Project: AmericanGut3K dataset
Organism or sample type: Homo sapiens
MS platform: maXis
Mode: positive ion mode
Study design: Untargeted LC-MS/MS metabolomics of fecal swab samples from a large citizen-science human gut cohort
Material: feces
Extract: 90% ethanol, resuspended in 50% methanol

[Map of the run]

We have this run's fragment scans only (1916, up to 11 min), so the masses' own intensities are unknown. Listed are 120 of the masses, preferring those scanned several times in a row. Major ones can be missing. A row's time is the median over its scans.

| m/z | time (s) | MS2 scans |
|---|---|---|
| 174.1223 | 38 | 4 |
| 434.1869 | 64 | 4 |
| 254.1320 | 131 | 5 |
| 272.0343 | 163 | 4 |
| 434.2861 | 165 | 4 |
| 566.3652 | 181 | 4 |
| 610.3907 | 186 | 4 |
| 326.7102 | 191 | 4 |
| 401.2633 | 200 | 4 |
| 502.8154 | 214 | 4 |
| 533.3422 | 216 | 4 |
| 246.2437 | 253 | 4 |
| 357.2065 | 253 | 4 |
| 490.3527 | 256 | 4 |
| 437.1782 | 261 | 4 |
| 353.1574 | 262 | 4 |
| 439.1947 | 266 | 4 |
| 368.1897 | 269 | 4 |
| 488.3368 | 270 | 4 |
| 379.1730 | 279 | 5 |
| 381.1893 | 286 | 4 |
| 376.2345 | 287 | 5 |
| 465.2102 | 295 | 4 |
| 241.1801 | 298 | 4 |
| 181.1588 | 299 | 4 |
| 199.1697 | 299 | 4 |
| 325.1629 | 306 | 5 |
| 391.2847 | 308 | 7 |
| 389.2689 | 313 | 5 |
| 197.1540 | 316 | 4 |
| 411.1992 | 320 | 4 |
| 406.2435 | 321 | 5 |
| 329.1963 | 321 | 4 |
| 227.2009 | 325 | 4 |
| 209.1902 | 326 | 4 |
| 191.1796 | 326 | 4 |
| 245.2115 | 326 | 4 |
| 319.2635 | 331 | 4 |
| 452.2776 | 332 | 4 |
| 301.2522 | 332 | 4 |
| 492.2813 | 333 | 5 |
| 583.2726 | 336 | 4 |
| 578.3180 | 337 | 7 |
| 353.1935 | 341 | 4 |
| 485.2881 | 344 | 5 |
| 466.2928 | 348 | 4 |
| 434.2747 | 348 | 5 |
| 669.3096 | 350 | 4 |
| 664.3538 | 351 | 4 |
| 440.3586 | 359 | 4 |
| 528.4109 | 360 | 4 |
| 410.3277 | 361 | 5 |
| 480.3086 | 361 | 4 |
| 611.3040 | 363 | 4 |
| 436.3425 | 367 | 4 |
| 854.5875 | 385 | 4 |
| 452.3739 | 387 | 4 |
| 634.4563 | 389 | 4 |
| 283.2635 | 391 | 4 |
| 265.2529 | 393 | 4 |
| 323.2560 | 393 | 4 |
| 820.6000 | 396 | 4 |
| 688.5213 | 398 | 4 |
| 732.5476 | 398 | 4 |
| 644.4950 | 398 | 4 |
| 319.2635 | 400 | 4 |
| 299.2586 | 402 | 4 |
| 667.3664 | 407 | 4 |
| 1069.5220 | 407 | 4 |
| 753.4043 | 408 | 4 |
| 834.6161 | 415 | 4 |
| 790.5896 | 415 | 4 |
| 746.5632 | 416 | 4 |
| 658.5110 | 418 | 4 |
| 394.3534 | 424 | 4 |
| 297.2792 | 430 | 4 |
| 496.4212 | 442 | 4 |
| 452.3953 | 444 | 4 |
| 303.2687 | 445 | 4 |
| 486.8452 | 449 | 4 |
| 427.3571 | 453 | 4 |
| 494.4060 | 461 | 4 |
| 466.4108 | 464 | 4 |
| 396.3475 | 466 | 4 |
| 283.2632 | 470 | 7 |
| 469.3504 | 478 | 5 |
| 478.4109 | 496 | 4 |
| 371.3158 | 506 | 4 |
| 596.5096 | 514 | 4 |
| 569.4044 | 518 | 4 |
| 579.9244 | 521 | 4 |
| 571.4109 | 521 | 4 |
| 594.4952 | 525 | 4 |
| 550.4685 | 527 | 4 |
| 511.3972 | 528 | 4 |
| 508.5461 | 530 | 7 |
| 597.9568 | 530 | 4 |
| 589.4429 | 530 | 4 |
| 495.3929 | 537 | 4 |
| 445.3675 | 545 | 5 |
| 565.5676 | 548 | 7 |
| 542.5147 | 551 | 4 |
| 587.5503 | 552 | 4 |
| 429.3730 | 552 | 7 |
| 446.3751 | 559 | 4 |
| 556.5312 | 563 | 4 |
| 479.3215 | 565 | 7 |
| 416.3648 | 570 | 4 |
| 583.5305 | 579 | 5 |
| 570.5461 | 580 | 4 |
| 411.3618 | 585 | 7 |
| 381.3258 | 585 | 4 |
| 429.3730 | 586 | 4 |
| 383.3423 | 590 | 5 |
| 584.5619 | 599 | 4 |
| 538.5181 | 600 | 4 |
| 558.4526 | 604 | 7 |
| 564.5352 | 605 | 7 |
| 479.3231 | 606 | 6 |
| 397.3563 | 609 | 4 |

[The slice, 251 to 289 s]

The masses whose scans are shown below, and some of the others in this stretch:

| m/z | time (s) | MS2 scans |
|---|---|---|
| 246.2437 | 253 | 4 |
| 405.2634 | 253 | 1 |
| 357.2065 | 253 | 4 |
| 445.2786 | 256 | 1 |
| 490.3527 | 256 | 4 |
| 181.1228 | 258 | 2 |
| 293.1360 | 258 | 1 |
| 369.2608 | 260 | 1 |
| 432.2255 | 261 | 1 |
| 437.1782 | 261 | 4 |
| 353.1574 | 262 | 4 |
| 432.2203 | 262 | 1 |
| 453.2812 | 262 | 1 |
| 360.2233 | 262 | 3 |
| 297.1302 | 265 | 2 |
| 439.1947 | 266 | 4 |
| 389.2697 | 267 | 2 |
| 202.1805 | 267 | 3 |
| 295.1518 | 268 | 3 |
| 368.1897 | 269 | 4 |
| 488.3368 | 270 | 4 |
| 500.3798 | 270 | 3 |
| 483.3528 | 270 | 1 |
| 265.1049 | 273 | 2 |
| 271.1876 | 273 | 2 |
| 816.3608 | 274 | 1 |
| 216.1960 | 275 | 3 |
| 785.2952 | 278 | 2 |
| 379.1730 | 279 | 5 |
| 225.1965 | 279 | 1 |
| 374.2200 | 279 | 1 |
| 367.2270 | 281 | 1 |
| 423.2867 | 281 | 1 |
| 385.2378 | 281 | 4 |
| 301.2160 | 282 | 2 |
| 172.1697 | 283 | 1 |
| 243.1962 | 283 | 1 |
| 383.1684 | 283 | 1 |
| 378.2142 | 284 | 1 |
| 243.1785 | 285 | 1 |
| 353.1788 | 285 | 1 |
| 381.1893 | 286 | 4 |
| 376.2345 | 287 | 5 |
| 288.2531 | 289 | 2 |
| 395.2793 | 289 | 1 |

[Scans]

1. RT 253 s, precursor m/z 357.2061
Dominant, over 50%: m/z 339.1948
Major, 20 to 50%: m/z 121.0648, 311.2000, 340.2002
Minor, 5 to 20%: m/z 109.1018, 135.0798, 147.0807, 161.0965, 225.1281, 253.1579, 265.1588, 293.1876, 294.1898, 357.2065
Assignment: Composition C22H29O4+; not identified further.
Peaks:
- 109.1018 = C8H13+
- 121.0648 = C8H9O+
- 135.0798 = C9H11O+
- 147.0807 = C10H11O+
- 161.0965 = C11H13O+
- 225.1281 = C16H17O+
- 253.1579 = C18H21O+
- 265.1588 = C19H21O+
- 311.2000 = C21H27O2+
- 339.1948 = C22H27O3+
- 357.2065 = C22H29O4+ precursor

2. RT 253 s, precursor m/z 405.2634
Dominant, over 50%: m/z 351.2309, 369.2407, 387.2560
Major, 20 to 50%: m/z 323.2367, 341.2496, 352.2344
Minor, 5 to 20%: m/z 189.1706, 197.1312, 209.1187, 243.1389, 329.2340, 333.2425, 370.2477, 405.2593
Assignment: Likely formula C24H36O5 ([M+H]+, ion C24H37O5+).

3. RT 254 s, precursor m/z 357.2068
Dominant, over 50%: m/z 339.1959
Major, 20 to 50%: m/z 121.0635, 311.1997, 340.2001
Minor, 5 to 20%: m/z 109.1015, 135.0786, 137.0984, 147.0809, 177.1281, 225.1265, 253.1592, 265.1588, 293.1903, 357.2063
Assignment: Likely formula C22H28O4 ([M+H]+, ion C22H29O4+).
Ranked candidates for C22H28O4 [M+H]+:
- 8% CC(C(=O)O)C1CCC2C3CCC4=CC(=O)C=CC4(C)C3C(=O)CC12C
- 5% CC1CC2C3CCC4=CC(=O)C=CC4(C)C3CCC2(C)C1C(=O)C(=O)O
- 5% CC(C(=O)O)C1CCC2C3CCC4=CC(=O)C=CC4(C)C3CC(=O)C12C (in silico)
- 4% CC1CC2C3CCC4=CC(=O)C=CC4(C)C34OC4CC2(C)C1C(=O)CO
- 78% not listed
Peaks:
- 109.1015 = C8H13+
- 147.0809 = C10H11O+
- 177.1281 = C12H17O+
- 225.1265 = C16H17O+
- 253.1592 = C18H21O+
- 265.1588 = C19H21O+
- 293.1903 = C21H25O+
- 311.1997 = C21H27O2+
- 339.1959 = C22H27O3+
- 357.2063 = C22H29O4+ precursor

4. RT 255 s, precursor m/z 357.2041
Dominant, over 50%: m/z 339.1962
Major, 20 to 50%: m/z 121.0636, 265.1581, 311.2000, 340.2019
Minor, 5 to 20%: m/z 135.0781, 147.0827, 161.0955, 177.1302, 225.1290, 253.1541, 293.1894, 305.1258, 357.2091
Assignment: Best ion formula, uncertain: C20H30NaO4+. This ion alone may not settle the call.

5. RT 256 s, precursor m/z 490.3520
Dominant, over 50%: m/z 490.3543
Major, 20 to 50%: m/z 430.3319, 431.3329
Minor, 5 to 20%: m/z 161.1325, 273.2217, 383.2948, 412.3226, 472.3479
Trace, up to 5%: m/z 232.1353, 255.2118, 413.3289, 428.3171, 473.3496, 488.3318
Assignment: Likely formula C29H47NO5 ([M+H]+, ion C29H48NO5+). Likely class: Steroids and steroid derivatives.
Ranked candidates for C29H47NO5 [M+H]+:
- 15% CC(=O)OC1CC(CO)CNC12OC1CC3C4CCC5CC(O)CCC5(C)C4CCC3(C)C1C2C (in silico)
- 3% CC(=O)OC1CCC2(C)C(CCC3C2CCC2(C)C3CC3OC4(NCC(CO)CC4O)C(C)C32)C1 (in silico)
- 82% not listed
Peaks:
- 161.1325 = C12H17+
- 273.2217 = C19H29O+
- 383.2948 = C26H39O2+
- 428.3171 = C27H42NO3+
- 430.3319 = C27H44NO3+
- 490.3543 = C29H48NO5+ precursor

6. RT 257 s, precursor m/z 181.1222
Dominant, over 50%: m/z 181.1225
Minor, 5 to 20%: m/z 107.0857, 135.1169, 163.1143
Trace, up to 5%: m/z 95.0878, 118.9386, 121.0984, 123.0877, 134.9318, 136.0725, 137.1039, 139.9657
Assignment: Composition C11H17O2+; not identified further. A better scan would help confirm this.

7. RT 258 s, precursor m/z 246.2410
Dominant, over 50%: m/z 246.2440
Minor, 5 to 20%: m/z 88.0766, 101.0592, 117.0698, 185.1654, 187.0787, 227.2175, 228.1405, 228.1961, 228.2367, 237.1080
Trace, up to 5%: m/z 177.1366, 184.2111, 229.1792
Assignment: No confident formula. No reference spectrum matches.

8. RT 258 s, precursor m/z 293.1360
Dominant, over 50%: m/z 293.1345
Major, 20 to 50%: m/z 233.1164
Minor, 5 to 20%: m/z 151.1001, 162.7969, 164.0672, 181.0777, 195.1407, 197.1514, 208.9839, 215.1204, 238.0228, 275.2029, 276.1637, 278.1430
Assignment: Best ion formula, uncertain: C14H22NaO5+.

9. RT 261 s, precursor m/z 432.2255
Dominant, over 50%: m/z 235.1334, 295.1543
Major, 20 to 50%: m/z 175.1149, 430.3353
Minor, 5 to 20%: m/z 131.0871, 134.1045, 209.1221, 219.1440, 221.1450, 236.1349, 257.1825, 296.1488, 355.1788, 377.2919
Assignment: No confident formula. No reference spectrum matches.

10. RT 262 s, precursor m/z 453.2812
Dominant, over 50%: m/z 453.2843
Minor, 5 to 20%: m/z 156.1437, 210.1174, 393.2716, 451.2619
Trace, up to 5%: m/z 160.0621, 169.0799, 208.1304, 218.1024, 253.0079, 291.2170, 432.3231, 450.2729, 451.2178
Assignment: Small ions: 160.0621 C7H6N5+. No confident formula. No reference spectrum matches.

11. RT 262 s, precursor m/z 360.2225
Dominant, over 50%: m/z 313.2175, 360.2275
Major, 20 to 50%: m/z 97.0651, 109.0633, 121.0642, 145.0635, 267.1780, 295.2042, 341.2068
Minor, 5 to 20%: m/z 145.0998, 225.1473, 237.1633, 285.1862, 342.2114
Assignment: Small ions: 121.0642 C8H9O+, 97.0651 C6H9O+. No confident formula. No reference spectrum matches.

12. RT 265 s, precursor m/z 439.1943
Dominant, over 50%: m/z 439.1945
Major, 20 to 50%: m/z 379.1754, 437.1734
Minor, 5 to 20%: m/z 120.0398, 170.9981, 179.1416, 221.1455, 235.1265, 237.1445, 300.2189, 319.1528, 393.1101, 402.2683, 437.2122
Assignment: Best ion formula, uncertain: C20H32NaO9+. A better scan would help confirm this.

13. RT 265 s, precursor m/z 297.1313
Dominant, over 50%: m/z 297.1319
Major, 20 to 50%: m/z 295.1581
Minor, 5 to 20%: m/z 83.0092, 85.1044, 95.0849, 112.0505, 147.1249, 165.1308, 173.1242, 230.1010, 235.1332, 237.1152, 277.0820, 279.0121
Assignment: Best ion formula, uncertain: C13H22NaO6+. A better scan would help confirm this.

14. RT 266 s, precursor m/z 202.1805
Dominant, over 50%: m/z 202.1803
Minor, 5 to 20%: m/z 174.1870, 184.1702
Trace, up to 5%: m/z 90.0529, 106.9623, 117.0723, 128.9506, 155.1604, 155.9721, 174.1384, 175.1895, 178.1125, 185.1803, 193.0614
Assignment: Composition C11H24NO2+; not identified further. A better scan would help confirm this.

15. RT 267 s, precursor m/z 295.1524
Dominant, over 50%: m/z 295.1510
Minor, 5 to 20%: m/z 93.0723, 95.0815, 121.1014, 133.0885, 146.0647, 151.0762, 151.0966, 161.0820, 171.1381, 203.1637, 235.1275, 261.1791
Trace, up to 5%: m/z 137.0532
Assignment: Best ion formula, uncertain: C14H24NaO5+. A better scan would help confirm this.

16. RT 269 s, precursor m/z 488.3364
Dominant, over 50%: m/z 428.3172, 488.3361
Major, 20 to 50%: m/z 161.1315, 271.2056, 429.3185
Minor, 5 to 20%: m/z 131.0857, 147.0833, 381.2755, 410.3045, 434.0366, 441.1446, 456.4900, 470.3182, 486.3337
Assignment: Best ion formula, uncertain: C29H46NO5+.

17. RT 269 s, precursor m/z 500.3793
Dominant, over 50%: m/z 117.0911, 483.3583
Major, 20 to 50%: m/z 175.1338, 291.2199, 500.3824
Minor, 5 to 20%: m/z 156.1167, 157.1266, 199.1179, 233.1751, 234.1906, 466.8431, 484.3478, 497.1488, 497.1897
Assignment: [M+NH4]+ of C24H50O9; best candidate, uncertain: PPG (8), CC(O)COC(C)COC(C)COC(C)COC(C)COC(C)COC(C)COC(C)CO.

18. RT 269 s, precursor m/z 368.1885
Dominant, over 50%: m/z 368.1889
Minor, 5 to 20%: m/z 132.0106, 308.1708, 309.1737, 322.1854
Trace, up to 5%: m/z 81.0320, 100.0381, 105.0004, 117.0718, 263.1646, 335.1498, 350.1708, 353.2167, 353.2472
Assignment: Composition C19H30NO4S+; not identified further. A better scan would help confirm this.

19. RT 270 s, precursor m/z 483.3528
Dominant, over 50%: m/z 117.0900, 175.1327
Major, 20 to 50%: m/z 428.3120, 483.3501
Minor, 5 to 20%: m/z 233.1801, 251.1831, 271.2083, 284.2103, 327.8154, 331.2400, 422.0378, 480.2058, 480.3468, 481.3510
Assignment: Comes out with scan 17, and the two masses fit one molecule, C24H50O9, as [M+NH4]+ there and [M+H]+ here. Likely PPG (8), CC(O)COC(C)COC(C)COC(C)COC(C)COC(C)COC(C)COC(C)CO (C24H50O9, [M+H]+).
Ranked candidates for C24H50O9 [M+H]+:
- 79% PPG (8), CC(O)COC(C)COC(C)COC(C)COC(C)COC(C)COC(C)COC(C)CO
- 21% not listed
Peaks:
- 117.0900 = C6H13O2+
- 175.1327 = C9H19O3+
- 483.3501 = C24H51O9+ precursor

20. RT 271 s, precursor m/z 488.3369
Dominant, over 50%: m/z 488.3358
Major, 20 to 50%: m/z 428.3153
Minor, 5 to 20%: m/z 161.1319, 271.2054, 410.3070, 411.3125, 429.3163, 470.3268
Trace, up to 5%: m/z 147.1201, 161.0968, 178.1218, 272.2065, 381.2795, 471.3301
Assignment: Likely formula C29H45NO5 ([M+H]+, ion C29H46NO5+). Likely class: Steroids and steroid derivatives.
Peaks:
- 161.0968 = C11H13O+
- 161.1319 = C12H17+
- 178.1218 = C11H16NO+
- 271.2054 = C19H27O+
- 381.2795 = C26H37O2+
- 411.3125 = C27H41NO2+•
- 428.3153 = C27H42NO3+
- 470.3268 = C29H44NO4+
- 488.3358 = C29H46NO5+ precursor

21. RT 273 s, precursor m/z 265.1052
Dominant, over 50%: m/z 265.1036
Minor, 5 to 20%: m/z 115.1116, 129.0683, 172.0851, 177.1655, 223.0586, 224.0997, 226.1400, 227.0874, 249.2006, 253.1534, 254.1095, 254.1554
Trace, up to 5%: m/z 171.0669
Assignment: Neutral losses: C3H6 to 223.0586. Small ions: 171.0669 C9H7N4+, 115.1116 C7H15O+. No confident formula. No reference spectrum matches.

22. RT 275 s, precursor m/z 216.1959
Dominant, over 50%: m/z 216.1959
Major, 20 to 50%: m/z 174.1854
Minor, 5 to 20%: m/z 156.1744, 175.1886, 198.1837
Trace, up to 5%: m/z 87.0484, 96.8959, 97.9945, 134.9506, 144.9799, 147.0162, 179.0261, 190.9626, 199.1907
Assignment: Likely formula C12H25NO2 ([M+H]+, ion C12H26NO2+). A better scan would help confirm this.
Ranked candidates for C12H25NO2 [M+H]+:
- 13% CC(=O)NCCCCCCCCCCO (in silico)
- 4% CCCCCCCCN(CCO)C(C)=O (in silico)
- 83% not listed
Peaks:
- 156.1744 = C10H22N+
- 174.1854 = C10H24NO+
- 216.1959 = C12H26NO2+ precursor

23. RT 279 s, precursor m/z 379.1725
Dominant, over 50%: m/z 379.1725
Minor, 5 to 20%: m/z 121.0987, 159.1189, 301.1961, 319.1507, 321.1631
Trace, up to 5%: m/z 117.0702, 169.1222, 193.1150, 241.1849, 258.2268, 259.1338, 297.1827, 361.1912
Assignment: Best ion formula, uncertain: C18H28NaO7+.

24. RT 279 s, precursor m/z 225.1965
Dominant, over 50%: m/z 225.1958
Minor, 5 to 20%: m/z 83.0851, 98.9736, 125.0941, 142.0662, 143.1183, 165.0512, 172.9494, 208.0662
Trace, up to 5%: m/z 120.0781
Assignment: Best ion formula, uncertain: C13H25N2O+. A better scan would help confirm this.

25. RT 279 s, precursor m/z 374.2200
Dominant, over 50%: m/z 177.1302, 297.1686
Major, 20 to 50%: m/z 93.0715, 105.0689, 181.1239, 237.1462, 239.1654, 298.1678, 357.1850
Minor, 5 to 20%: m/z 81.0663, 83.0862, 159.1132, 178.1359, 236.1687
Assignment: Small ions: 159.1132 C7H15N2O2+. No confident formula. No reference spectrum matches.

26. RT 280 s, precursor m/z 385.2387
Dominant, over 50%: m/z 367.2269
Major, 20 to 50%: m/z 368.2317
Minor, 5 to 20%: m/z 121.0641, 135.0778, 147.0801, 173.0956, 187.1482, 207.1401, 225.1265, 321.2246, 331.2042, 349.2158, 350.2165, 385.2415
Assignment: Likely formula C24H32O4 ([M+H]+, ion C24H33O4+).
Ranked candidates for C24H32O4 [M+H]+:
- 29% CC(CCC(=O)O)C1CCC2C3CCC4=CC(=O)C=CC4(C)C3CC(=O)C12C
- 7% CC12C=CC(=O)C=C1CCC1C2CCC2(C)C1C1CCC1C2(O)CCC(=O)O
- 64% not listed
Peaks:
- 121.0641 = C8H9O+
- 147.0801 = C10H11O+
- 173.0956 = C12H13O+
- 187.1482 = C14H19+
- 225.1265 = C16H17O+
- 349.2158 = C24H29O2+
- 367.2269 = C24H31O3+
- 385.2415 = C24H33O4+ precursor

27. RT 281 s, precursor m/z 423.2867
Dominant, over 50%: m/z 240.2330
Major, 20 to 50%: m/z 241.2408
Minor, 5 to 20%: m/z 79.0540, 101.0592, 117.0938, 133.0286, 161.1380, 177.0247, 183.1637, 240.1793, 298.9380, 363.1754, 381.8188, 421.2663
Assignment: Small ions: 101.0592 C5H9O2+, 79.0540 C6H7+. No confident formula. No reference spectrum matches.

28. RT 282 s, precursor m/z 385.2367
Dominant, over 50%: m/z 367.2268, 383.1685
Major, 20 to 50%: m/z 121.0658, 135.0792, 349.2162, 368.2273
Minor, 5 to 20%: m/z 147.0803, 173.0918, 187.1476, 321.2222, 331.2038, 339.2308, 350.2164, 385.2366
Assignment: Composition C24H33O4+; not identified further. A better scan would help confirm this.
Ranked candidates for C24H32O4 [M+H]+:
- 4% CC12C=CC(=O)C=C1CCC1C2CCC2(C)C1C1CCC1C2(O)CCC(=O)O
- 4% CC(=O)OCC(=O)C1C(C)CC2C3CCC4=CC(=O)C=CC4(C)C3CCC21C
- 4% CC(=O)OC1(C(C)=O)CCC2C3CC(C)C4=CC(=O)C=CC4(C)C3CCC21C
- 3% CC(=O)C12OC(C)(C)OC1CC1C3CCC4=CC(=O)C=CC4(C)C3CCC12C
- 3% CC(C=CC(=O)O)C1CCC2C3CCC4=CC(=O)C=CC4(C)C3CC(O)C12C
- 82% not listed
Peaks:
- 147.0803 = C10H11O+
- 187.1476 = C14H19+
- 321.2222 = C23H29O+
- 339.2308 = C23H31O2+
- 349.2162 = C24H29O2+
- 367.2268 = C24H31O3+
- 385.2366 = C24H33O4+ precursor

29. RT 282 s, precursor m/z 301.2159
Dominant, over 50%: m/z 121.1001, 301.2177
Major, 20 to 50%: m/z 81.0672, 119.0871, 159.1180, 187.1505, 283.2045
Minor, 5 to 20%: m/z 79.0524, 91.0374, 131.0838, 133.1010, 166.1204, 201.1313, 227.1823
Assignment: Composition C20H29O2+; not identified further.

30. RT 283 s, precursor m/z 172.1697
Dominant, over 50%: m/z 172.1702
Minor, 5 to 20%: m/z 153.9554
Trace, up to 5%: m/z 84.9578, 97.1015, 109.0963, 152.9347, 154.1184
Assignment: Best ion formula, uncertain: C10H22NO+.

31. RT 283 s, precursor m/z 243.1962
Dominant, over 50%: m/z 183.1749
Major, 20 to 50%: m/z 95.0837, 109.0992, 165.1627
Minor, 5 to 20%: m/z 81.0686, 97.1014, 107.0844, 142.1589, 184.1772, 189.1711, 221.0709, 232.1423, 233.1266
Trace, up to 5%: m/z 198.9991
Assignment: Best ion formula, uncertain: C14H27O3+. A better scan would help confirm this.
Peaks:
- 97.1014 = C7H13+
- 183.1749 = C12H23O+

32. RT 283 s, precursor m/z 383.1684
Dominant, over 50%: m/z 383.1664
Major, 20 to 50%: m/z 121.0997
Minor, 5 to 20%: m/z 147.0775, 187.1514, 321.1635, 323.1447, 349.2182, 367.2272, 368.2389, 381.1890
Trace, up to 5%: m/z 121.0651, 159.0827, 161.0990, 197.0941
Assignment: Best ion formula, uncertain: C17H28NaO8+. A better scan would help confirm this.

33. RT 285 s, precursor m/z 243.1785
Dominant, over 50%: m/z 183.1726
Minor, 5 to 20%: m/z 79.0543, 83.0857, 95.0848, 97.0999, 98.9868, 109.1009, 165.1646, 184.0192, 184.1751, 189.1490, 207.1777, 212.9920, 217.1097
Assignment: Small ions: 109.1009 C8H13+, 83.0857 C6H11+. No confident formula. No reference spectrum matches.

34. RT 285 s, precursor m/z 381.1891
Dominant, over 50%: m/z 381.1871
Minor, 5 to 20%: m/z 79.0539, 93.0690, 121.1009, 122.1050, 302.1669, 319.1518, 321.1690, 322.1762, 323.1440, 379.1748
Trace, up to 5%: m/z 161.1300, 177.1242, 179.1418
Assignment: Best ion formula, uncertain: C18H30NaO7+. A better scan would help confirm this.

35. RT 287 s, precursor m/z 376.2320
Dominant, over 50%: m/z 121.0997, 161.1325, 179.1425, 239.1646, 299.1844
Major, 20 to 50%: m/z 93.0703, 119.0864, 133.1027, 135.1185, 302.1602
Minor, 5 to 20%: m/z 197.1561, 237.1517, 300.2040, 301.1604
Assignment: Composition C18H34NO7+; not identified further. A better scan would help confirm this.
Peaks:
- 93.0703 = C7H9+
- 119.0864 = C9H11+
- 161.1325 = C12H17+
- 179.1425 = C12H19O+
- 239.1646 = C14H23O3+
- 299.1844 = C16H27O5+
- 302.1602 = C14H24NO6+

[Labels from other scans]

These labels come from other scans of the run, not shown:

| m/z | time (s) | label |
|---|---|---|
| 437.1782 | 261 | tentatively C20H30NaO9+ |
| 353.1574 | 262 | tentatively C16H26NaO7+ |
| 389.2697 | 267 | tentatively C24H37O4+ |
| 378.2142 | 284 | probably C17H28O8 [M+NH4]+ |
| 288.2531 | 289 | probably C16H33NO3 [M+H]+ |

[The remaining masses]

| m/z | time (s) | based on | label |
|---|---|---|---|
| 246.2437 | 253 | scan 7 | unlabelled |
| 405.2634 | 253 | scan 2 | probably C24H36O5 [M+H]+ |
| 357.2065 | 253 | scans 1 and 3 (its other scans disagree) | probably C22H28O4 [M+H]+ |
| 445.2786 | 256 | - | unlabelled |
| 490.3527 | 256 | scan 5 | probably C29H47NO5 [M+H]+ |
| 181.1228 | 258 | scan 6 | probably C11H17O2+ |
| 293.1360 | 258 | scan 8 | tentatively C14H22NaO5+ |
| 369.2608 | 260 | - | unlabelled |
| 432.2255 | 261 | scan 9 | unlabelled |
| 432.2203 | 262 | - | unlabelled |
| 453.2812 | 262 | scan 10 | unlabelled |
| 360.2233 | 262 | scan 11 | unlabelled |
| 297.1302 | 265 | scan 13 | tentatively C13H22NaO6+ |
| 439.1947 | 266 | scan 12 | tentatively C20H32NaO9+ |
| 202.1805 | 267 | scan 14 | probably C11H24NO2+ |
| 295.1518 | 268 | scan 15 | tentatively C14H24NaO5+ |
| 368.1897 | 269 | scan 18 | probably C19H30NO4S+ |
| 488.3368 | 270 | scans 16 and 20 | probably C29H45NO5 [M+H]+ |
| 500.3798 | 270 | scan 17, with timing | probably [M+NH4]+ of the molecule that gives 483.3528 (likely PPG (8)), usually a lab contaminant |
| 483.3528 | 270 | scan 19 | likely PPG (8), C24H50O9 [M+H]+, usually a lab contaminant |
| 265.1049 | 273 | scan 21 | unlabelled |
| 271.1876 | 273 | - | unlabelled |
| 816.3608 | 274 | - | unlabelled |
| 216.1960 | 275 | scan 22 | probably C12H25NO2 [M+H]+ |
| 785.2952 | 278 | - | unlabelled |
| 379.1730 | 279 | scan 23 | tentatively C18H28NaO7+ |
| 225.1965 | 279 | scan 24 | tentatively C13H25N2O+ |
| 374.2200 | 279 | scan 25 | unlabelled |
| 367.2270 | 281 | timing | probably [M+H-H2O]+ of the molecule that gives 385.2378 (C24H32O4) |
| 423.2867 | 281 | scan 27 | unlabelled |
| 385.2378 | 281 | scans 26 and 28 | probably C24H32O4 [M+H]+ |
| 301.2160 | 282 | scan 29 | probably C20H29O2+ |
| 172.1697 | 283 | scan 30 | tentatively C10H22NO+ |
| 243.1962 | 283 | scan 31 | tentatively C14H27O3+ |
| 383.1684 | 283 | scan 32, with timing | probably [M+Na]+ of the molecule that gives 378.2142 (C17H28O8) |
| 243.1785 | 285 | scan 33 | unlabelled |
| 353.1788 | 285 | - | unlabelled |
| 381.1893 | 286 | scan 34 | tentatively C18H30NaO7+ |
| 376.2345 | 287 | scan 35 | probably C18H34NO7+ |
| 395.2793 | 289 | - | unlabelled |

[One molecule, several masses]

- At 270 s, 2 masses probably come from one molecule, likely PPG (8) (C24H50O9), usually a lab contaminant: 483.3528 [M+H]+ and 500.3798 [M+NH4]+.
- At 281 s, 2 masses probably come from one molecule, C24H32O4: 385.2378 [M+H]+ and 367.2270 [M+H-H2O]+.
- At 284 s, 2 masses probably come from one molecule, C17H28O8: 378.2142 [M+NH4]+ and 383.1684 [M+Na]+.